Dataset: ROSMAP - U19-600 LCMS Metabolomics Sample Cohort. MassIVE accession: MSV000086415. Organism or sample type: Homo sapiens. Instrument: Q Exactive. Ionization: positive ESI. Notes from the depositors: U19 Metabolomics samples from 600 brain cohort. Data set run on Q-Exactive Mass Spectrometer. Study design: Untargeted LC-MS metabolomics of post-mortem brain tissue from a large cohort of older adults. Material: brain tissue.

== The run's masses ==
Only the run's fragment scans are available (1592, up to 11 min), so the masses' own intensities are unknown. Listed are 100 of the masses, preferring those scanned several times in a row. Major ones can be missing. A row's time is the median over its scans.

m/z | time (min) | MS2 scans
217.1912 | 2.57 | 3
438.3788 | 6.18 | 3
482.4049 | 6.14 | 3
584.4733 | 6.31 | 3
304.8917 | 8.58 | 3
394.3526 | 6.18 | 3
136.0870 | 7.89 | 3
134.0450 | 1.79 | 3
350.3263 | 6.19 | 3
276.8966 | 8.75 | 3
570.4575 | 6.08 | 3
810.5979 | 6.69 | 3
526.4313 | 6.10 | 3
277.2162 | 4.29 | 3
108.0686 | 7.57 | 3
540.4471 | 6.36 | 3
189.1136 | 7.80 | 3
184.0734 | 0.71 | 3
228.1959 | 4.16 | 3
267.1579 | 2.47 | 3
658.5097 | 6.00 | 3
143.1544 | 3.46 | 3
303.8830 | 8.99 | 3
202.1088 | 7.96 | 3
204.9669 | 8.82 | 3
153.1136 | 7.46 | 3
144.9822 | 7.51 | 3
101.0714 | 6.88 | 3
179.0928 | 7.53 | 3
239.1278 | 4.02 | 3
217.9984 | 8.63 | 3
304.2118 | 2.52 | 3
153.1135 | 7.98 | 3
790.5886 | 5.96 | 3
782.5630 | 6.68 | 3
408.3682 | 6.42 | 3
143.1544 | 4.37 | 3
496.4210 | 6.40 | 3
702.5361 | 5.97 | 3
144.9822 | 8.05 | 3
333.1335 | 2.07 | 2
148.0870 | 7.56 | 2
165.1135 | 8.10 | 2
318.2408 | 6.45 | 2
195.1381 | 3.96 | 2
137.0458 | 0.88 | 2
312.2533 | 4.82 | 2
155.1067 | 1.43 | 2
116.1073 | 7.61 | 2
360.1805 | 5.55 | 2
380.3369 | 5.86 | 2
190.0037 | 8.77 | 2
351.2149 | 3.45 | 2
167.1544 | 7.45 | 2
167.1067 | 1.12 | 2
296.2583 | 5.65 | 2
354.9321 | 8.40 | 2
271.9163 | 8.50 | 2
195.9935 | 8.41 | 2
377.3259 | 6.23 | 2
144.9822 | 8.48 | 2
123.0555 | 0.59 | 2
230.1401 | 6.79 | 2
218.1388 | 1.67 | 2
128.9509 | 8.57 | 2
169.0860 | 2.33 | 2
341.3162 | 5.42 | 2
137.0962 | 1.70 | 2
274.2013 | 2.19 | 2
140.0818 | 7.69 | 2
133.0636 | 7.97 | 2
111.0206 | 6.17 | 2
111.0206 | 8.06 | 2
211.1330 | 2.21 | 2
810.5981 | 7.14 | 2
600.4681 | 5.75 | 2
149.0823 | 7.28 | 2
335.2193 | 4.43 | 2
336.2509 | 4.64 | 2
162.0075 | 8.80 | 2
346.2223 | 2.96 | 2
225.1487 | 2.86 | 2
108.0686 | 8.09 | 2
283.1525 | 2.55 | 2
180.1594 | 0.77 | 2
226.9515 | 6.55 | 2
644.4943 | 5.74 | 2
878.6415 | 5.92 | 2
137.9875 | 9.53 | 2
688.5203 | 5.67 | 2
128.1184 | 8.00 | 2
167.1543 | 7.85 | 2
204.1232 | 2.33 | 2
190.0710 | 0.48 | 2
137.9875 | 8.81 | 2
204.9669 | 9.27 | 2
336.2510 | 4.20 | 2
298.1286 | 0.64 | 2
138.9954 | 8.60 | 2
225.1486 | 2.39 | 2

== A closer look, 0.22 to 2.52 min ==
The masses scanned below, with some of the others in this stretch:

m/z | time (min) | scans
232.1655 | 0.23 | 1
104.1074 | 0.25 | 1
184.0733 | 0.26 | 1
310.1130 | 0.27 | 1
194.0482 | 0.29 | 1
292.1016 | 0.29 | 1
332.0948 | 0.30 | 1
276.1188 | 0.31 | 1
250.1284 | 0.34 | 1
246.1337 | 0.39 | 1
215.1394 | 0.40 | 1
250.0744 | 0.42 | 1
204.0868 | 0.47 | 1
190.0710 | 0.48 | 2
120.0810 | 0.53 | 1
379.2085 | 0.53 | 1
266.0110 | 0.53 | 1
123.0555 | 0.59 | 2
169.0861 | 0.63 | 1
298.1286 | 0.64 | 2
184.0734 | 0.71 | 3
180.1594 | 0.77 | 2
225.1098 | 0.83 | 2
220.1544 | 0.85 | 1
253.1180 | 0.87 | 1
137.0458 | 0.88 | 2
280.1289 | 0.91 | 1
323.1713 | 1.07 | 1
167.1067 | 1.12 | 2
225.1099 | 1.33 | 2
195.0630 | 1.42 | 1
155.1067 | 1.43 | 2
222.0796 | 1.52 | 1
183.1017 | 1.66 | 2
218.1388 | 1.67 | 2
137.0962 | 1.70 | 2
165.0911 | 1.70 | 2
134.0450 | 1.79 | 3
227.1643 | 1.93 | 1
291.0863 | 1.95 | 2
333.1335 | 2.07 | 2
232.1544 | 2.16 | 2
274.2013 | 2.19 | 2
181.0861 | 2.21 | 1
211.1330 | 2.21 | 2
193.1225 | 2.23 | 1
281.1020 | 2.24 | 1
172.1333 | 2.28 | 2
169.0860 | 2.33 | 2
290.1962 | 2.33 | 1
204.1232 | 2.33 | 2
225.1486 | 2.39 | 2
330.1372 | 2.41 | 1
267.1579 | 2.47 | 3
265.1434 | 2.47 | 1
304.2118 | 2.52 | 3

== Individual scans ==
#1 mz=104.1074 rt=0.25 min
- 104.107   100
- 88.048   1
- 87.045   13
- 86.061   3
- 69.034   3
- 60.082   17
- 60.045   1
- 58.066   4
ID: Choline, C[N+](C)(C)CCO; C5H14NO, [M]+. No standard was run. Confidence 0.95. Class: Organonitrogen compounds.
Chance of each structure for C5H14NO [M]+:
  Choline, C[N+](C)(C)CCO: 95%
  something else: 5%
Peak assignments:
  58.066 = C3H8N+ dimethyliminium
  60.045 = C2H6NO+
  60.082 = C3H10N+ protonated trimethylamine
  104.107 = C5H14NO+ precursor

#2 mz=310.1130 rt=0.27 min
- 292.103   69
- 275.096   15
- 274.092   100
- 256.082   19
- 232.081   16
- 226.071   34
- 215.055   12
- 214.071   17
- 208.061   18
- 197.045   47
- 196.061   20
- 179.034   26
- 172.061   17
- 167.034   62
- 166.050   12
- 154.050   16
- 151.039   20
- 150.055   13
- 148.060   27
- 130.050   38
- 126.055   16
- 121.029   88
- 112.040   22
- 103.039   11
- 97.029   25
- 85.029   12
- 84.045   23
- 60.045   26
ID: Tentatively N-acetylneuraminate, CC(=O)NC1C(O)CC(O)(C(=O)O)OC1C(O)C(O)CO (C11H19NO9, [M+H]+). Confidence 0.63.
Chance of each structure for C11H19NO9 [M+H]+:
  N-acetylneuraminate, CC(=O)NC1C(O)CC(O)(C(=O)O)OC1C(O)C(O)CO: 63%
  Aceneuramic acid, CC(=O)NC(C(O)CC(=O)C(=O)O)C(O)C(O)C(O)CO: 8%
  CC(=O)NC(C(O)C(O)CO)C1OC(O)(C(=O)O)CC1O: 4%
  CC(=O)NC1C(O)CC2(OC1C(O)C(O)CO)OC2(O)O: 3%
  something else: 22%
Peak assignments:
  60.045 = C2H6NO+
  84.045 = C4H6NO+
  85.029 = C4H5O2+
  97.029 = C5H5O2+
  103.039 = C4H7O3+
  112.040 = C5H6NO2+
  121.029 = C7H5O2+
  126.055 = C6H8NO2+
  130.050 = C5H8NO3+
  148.060 = C5H10NO4+
  150.055 = C8H8NO2+
  151.039 = C8H7O3+
  154.050 = C7H8NO3+
  166.050 = C8H8NO3+
  167.034 = C8H7O4+
  172.061 = C7H10NO4+
  179.034 = C9H7O4+
  196.061 = C9H10NO4+
  197.045 = C9H9O5+
  208.061 = C10H10NO4+
  214.071 = C9H12NO5+
  215.055 = C9H11O6+
  226.071 = C10H12NO5+
  232.081 = C9H14NO6+
  256.082 = C11H14NO6+
  274.092 = C11H16NO7+
  292.103 = C11H18NO8+

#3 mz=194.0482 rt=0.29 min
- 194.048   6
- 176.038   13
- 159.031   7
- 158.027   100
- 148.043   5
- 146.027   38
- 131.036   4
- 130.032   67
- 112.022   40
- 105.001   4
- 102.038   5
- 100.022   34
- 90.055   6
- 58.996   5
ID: Likely formula C6H11NO4S ([M+H]+, ion C6H12NO4S+). Confidence 0.93.
Chance of each structure for C6H11NO4S [M+H]+:
  2-(1,2-dihydroxyethyl)-1,3-thiazolidine-4-carboxylic acid, O=C(O)C1CSC(C(O)CO)N1: 15%
  O=C(O)C1CSC(O)C(CO)N1 (in silico): 3%
  something else: 82%
Peak assignments:
  58.996 = C2H3S+
  90.055 = C3H8NO2+
  100.022 = C4H6NS+
  102.038 = C4H8NS+
  105.001 = C3H5O2S+
  112.022 = C5H6NS+
  130.032 = C5H8NOS+
  146.027 = C5H8NO2S+
  148.043 = C5H10NO2S+
  158.027 = C6H8NO2S+
  176.038 = C6H10NO3S+
  194.048 = C6H12NO4S+ precursor

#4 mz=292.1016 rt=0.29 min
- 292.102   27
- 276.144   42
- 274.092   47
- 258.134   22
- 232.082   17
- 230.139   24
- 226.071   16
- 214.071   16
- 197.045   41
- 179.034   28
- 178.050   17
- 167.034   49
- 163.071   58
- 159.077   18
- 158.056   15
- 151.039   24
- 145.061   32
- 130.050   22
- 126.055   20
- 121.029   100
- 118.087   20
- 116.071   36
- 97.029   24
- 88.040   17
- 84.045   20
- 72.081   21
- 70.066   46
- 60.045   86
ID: Elutes with scan 2, and together they fit one molecule, C11H19NO9, as [M+H]+ there and [M+H-H2O]+ here. The ion is then C11H18NO8+.
Peak assignments:
  60.045 = C2H6NO+
  70.066 = C4H8N+
  72.081 = C4H10N+
  84.045 = C4H6NO+
  88.040 = C3H6NO2+
  97.029 = C5H5O2+
  116.071 = C5H10NO2+
  118.087 = C5H12NO2+
  121.029 = C7H5O2+
  126.055 = C6H8NO2+
  130.050 = C5H8NO3+
  151.039 = C8H7O3+
  167.034 = C8H7O4+
  178.050 = C9H8NO3+
  179.034 = C9H7O4+
  197.045 = C9H9O5+
  214.071 = C9H12NO5+
  226.071 = C10H12NO5+
  232.082 = C9H14NO6+
  274.092 = C11H16NO7+
  292.102 = C11H18NO8+ precursor

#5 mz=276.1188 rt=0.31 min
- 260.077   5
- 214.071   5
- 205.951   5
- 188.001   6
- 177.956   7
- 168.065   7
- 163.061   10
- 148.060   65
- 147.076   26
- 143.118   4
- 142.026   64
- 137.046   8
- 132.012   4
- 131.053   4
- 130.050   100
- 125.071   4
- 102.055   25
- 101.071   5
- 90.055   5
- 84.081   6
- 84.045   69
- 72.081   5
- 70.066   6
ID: The ion is C10H18N3O6+. Confidence 1.00.
Peak assignments:
  70.066 = C4H8N+
  72.081 = C4H10N+
  84.045 = C4H6NO+
  84.081 = C5H10N+
  90.055 = C3H8NO2+
  101.071 = C4H9N2O+
  102.055 = C4H8NO2+
  125.071 = C6H9N2O+
  130.050 = C5H8NO3+
  137.046 = C4H9O5+
  142.026 = C6H6O4+•
  143.118 = C7H15N2O+
  147.076 = C5H11N2O3+
  148.060 = C5H10NO4+
  163.061 = C6H11O5+
  168.065 = C8H10NO3+
  214.071 = C9H12NO5+

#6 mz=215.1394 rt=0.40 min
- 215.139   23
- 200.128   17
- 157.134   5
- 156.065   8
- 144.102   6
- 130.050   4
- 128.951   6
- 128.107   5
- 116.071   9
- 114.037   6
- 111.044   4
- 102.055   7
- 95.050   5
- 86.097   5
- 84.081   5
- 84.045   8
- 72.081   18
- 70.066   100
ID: Likely formula C10H18N2O3 ([M+H]+, ion C10H19N2O3+). Confidence 0.96.
Chance of each structure for C10H18N2O3 [M+H]+:
  H-Pro-Val-OH, CC(C)C(NC(=O)C1CCCN1)C(=O)O: 48%
  something else: 52%
Peak assignments:
  70.066 = C4H8N+
  72.081 = C4H10N+
  84.045 = C4H6NO+
  84.081 = C5H10N+
  86.097 = C5H12N+
  95.050 = C6H7O+
  102.055 = C4H8NO2+
  111.044 = C6H7O2+
  116.071 = C5H10NO2+
  128.107 = C7H14NO+
  130.050 = C5H8NO3+
  144.102 = C7H14NO2+
  156.065 = C7H10NO3+
  157.134 = C8H17N2O+
  215.139 = C10H19N2O3+ precursor

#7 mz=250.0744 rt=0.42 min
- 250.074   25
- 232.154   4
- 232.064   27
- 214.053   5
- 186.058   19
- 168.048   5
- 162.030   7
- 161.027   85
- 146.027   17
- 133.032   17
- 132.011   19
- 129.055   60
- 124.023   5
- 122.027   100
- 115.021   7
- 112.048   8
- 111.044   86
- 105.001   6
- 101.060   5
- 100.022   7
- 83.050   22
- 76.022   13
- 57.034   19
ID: Likely formula C9H15NO5S ([M+H]+, ion C9H16NO5S+). Confidence 0.96.
Chance of each structure for C9H15NO5S [M+H]+:
  CCC(=O)CC(SCC(N)C(=O)O)C(=O)O (in silico): 12%
  something else: 88%
Peak assignments:
  57.034 = C3H5O+
  76.022 = C2H6NS+
  83.050 = C5H7O+
  100.022 = C4H6NS+
  101.060 = C5H9O2+
  105.001 = C3H5O2S+
  111.044 = C6H7O2+
  115.021 = C5H7OS+
  122.027 = C3H8NO2S+
  129.055 = C6H9O3+
  132.011 = C4H6NO2S+
  133.032 = C5H9O2S+
  146.027 = C5H8NO2S+
  161.027 = C6H9O3S+
  168.048 = C8H10NOS+
  186.058 = C8H12NO2S+
  214.053 = C9H12NO3S+
  232.064 = C9H14NO4S+
  250.074 = C9H16NO5S+ precursor

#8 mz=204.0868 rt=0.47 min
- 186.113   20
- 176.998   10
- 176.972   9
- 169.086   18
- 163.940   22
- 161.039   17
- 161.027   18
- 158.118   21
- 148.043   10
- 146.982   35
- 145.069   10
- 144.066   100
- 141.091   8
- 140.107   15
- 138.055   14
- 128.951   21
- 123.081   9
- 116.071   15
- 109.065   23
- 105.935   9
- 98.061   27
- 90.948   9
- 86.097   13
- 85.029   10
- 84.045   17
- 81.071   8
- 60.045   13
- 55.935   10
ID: Likely formula C8H13NO5 ([M+H]+, ion C8H14NO5+). Confidence 0.94.
Chance of each structure for C8H13NO5 [M+H]+:
  N2-Acetyl-aminoadipate, CC(=O)NC(CCCC(=O)O)C(=O)O: 31%
  something else: 69%
Peak assignments:
  60.045 = C2H6NO+
  81.071 = C6H9+
  84.045 = C4H6NO+
  85.029 = C4H5O2+
  86.097 = C5H12N+
  98.061 = C5H8NO+
  109.065 = C7H9O+
  116.071 = C5H10NO2+
  138.055 = C7H8NO2+
  144.066 = C6H10NO3+

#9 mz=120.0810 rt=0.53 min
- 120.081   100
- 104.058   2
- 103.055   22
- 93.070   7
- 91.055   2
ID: The ion is C8H10N+. Confidence 1.00.
Peak assignments:
  91.055 = C7H7+
  93.070 = C7H9+
  103.055 = C8H7+
  120.081 = C8H10N+ precursor

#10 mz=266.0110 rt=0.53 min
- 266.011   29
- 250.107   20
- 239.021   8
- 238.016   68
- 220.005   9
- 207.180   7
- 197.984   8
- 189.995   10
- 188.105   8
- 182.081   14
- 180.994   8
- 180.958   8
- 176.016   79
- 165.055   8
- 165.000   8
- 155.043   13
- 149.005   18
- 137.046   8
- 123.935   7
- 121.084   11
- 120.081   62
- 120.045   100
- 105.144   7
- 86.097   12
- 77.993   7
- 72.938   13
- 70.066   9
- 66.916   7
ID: Likely iron adduct ion: FeC10H12NO4+. Confidence 0.66.

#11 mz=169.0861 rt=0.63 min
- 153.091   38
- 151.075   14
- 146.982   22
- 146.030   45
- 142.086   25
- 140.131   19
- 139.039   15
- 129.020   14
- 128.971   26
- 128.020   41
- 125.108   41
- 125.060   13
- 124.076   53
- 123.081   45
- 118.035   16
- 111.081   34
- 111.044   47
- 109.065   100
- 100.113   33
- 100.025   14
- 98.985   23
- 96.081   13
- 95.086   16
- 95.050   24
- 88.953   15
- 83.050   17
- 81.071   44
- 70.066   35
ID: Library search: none. No formula scored well. Losses from the precursor: H2O to 151.075, CH2O2 to 123.081, C2H4O2 to 109.065, C2H2O3 to 95.086. Fragments with one fitting formula: 139.039 C7H7O3+, 125.060 C7H9O2+, 124.076 C7H10NO+, 123.081 C8H11O+, 111.081 C7H11O+, 111.044 C6H7O2+, 109.065 C7H9O+, 96.081 C6H10N+, 95.086 C7H11+, 95.050 C6H7O+, 83.050 C5H7O+, 81.071 C6H9+.

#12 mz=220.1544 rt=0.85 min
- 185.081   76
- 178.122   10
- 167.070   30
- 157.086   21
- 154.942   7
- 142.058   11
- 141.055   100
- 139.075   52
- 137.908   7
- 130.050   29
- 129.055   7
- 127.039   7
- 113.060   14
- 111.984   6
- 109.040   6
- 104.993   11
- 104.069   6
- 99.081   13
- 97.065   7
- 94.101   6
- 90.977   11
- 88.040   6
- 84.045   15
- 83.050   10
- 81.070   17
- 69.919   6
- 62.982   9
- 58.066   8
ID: Likely formula C10H18O4 ([M+NH4]+, ion C10H22NO4+). Some main peaks are unassigned, so the spectrum may be mixed.

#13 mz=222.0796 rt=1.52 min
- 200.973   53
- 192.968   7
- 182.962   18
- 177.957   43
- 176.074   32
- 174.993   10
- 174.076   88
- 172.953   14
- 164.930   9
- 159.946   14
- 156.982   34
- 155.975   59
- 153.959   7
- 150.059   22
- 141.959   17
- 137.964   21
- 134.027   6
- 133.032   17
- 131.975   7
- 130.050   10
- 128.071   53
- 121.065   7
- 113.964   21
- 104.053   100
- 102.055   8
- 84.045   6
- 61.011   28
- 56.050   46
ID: Tentatively N-lactoyl-Methionine, CSCCC(NC(=O)C(C)O)C(=O)O or a related isomer (C8H15NO4S, [M+H]+). Confidence 0.51.
Chance of each structure for C8H15NO4S [M+H]+:
  N-lactoyl-Methionine, CSCCC(NC(=O)C(C)O)C(=O)O: 35%
  something else: 65%
Peak assignments:
  56.050 = C3H6N+
  61.011 = C2H5S+
  84.045 = C4H6NO+
  102.055 = C4H8NO2+
  104.053 = C4H10NS+
  113.964 = C3NO2S+
  121.065 = C8H9O+
  128.071 = C6H10NO2+
  130.050 = C5H8NO3+
  133.032 = C5H9O2S+
  134.027 = C4H8NO2S+
  150.059 = C5H12NO2S+
  174.076 = C7H12NO4+
  176.074 = C7H14NO2S+

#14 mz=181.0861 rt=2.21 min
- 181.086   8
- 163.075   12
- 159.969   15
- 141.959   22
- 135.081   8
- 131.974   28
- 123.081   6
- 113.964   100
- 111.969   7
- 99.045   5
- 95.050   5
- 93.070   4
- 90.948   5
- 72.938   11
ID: Tentative composition C10H13O3+. Some main peaks are unassigned, so the spectrum may be mixed.

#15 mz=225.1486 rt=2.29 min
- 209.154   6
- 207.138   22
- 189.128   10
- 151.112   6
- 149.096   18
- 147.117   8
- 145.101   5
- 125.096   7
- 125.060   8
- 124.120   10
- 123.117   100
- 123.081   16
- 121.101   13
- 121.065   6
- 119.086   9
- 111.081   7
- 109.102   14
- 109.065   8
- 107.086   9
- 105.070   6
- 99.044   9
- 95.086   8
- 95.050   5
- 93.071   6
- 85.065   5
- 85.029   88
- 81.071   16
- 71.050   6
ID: The ion is C13H21O3+. Confidence 1.00.
Peak assignments:
  71.050 = C4H7O+
  81.071 = C6H9+
  85.029 = C4H5O2+
  85.065 = C5H9O+
  93.071 = C7H9+
  95.050 = C6H7O+
  95.086 = C7H11+
  99.044 = C5H7O2+
  105.070 = C8H9+
  107.086 = C8H11+
  109.065 = C7H9O+
  109.102 = C8H13+
  111.081 = C7H11O+
  119.086 = C9H11+
  121.065 = C8H9O+
  121.101 = C9H13+
  123.081 = C8H11O+
  123.117 = C9H15+
  125.060 = C7H9O2+
  125.096 = C8H13O+
  145.101 = C11H13+
  147.117 = C11H15+
  149.096 = C10H13O+
  151.112 = C10H15O+
  189.128 = C13H17O+
  207.138 = C13H19O2+

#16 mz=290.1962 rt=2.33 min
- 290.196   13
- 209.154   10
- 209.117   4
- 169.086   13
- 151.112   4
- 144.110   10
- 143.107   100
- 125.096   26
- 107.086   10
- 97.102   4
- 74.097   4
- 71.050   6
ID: Likely formula C14H24O5 ([M+NH4]+, ion C14H28NO5+). Confidence 0.77.
Peak assignments:
  71.050 = C4H7O+
  97.102 = C7H13+
  107.086 = C8H11+
  125.096 = C8H13O+
  143.107 = C8H15O2+
  151.112 = C10H15O+
  209.117 = C12H17O3+
  209.154 = C13H21O2+
  290.196 = C14H28NO5+ precursor

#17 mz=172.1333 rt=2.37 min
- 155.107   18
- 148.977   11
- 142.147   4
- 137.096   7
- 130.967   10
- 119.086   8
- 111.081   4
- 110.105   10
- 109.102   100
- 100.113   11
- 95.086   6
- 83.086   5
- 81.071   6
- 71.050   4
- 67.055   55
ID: The ion is C9H18NO2+. May be an in-source fragment. Confidence 1.00.
Peak assignments:
  67.055 = C5H7+
  71.050 = C4H7O+
  81.071 = C6H9+
  83.086 = C6H11+
  95.086 = C7H11+
  109.102 = C8H13+
  111.081 = C7H11O+
  119.086 = C9H11+
  137.096 = C9H13O+
  155.107 = C9H15O2+

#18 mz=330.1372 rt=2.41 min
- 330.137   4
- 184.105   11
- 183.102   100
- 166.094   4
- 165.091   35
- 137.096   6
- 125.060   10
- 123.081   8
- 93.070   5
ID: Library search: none. Tentative formulas, best first: C15H24NO5S+, score 0.76. Top candidate: [M+H]+ of C15H23NO5S. If C15H24NO5S+: fragment formulas: 183.102 C10H15O3+, 165.091 C10H13O2+, 137.096 C9H13O+, 125.060 C7H9O2+, 123.081 C8H11O+, 93.070 C7H9+.

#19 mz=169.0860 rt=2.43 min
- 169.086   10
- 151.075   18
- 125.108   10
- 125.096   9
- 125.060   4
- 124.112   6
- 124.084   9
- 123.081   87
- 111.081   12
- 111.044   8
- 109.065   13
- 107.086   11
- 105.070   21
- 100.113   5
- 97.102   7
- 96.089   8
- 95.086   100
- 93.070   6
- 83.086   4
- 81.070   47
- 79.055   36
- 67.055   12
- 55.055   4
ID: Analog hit: Terrein | CCCC1CC(=O)C(=O)C1=O | [M+H]+ | delta +14.0157 | +CH2. Formula C9H12O3, [M+H]+. The formula is firmer than the structure.
Peak assignments:
  55.055 = C4H7+
  67.055 = C5H7+
  79.055 = C6H7+
  81.070 = C6H9+
  93.070 = C7H9+
  95.086 = C7H11+
  105.070 = C8H9+
  107.086 = C8H11+
  109.065 = C7H9O+
  111.044 = C6H7O2+
  111.081 = C7H11O+
  123.081 = C8H11O+
  125.060 = C7H9O2+
  151.075 = C9H11O2+
  169.086 = C9H13O3+ precursor

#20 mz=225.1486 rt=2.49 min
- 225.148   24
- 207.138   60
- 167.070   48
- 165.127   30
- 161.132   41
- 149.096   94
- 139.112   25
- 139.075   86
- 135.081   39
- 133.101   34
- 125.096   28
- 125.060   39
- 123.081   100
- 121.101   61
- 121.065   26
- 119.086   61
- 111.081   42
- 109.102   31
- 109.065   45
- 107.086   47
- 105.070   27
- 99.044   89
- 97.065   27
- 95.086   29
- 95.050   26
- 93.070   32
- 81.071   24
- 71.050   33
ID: The ion is C13H21O3+. Confidence 1.00.
Peak assignments:
  71.050 = C4H7O+
  81.071 = C6H9+
  93.070 = C7H9+
  95.050 = C6H7O+
  95.086 = C7H11+
  97.065 = C6H9O+
  99.044 = C5H7O2+
  105.070 = C8H9+
  107.086 = C8H11+
  109.065 = C7H9O+
  109.102 = C8H13+
  111.081 = C7H11O+
  119.086 = C9H11+
  121.065 = C8H9O+
  121.101 = C9H13+
  123.081 = C8H11O+
  125.060 = C7H9O2+
  125.096 = C8H13O+
  133.101 = C10H13+
  135.081 = C9H11O+
  139.075 = C8H11O2+
  139.112 = C9H15O+
  149.096 = C10H13O+
  161.132 = C12H17+
  165.127 = C11H17O+
  167.070 = C9H11O3+
  207.138 = C13H19O2+
  225.148 = C13H21O3+ precursor

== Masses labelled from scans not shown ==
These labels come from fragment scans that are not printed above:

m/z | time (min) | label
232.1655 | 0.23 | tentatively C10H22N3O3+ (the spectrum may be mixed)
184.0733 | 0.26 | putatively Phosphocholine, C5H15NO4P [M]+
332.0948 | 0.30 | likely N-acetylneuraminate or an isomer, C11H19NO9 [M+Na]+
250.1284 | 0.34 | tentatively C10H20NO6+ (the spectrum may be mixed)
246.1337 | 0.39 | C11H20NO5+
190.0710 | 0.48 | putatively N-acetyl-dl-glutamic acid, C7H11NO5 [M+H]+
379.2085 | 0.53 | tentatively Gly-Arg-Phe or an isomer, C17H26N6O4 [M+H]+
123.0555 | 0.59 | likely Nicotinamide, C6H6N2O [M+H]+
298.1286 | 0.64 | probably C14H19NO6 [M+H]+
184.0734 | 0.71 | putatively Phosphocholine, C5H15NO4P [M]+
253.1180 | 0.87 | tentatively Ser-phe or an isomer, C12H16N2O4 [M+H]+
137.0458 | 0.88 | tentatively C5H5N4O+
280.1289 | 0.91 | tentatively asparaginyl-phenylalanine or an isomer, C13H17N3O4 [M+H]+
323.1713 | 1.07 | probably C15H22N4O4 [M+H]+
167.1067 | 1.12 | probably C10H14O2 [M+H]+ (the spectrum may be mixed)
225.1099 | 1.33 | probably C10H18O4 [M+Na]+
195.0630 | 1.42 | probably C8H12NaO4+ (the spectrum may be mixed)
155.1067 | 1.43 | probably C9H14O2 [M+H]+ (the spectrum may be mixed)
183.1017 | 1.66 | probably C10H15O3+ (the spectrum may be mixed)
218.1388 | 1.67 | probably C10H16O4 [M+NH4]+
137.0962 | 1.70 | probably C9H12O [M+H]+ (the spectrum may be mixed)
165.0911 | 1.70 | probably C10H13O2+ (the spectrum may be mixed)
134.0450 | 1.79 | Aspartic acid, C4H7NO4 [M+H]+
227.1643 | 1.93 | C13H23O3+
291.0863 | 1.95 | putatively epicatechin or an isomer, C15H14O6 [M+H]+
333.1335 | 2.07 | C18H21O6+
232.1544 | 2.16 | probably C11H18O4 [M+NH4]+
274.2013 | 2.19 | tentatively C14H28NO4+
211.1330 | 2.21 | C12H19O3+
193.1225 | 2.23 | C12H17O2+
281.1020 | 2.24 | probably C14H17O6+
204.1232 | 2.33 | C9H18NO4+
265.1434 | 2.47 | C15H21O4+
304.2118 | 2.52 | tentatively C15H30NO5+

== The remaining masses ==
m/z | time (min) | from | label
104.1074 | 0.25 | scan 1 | Choline, C5H14NO [M]+
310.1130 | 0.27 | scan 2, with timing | probably [M+H]+ of the molecule that gives 332.0948 (likely N-acetylneuraminate or an isomer)
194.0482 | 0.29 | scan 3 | probably C6H11NO4S [M+H]+
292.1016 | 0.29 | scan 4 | C11H18NO8+
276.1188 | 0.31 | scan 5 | C10H18N3O6+
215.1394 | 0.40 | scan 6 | probably C10H18N2O3 [M+H]+
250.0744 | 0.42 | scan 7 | probably C9H15NO5S [M+H]+
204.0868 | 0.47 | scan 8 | probably C8H13NO5 [M+H]+
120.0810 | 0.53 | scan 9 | C8H10N+
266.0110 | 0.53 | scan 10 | probably an iron adduct ion
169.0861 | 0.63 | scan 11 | not assigned
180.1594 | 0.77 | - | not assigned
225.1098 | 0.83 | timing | probably [M+Na]+ of the molecule that gives 220.1544 (C10H18O4)
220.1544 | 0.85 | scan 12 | probably C10H18O4 [M+NH4]+ (the spectrum may be mixed)
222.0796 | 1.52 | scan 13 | tentatively N-lactoyl-Methionine or an isomer, C8H15NO4S [M+H]+
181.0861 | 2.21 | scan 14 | tentatively C10H13O3+ (the spectrum may be mixed)
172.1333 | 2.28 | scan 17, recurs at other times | C9H18NO2+ (perhaps background, or a peak's tail)
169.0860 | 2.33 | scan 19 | probably C9H12O3 [M+H]+
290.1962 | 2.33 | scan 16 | probably C14H24O5 [M+NH4]+
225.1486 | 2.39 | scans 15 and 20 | C13H21O3+
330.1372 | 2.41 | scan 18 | not assigned
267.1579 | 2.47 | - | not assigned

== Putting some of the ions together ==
- At 0.30 min, 2 masses probably come from one molecule, likely N-acetylneuraminate or an isomer (C11H19NO9): 332.0948 [M+Na]+ and 310.1130 [M+H]+.
- At 0.85 min, 2 masses probably come from one molecule, C10H18O4: 220.1544 [M+NH4]+ and 225.1098 [M+Na]+.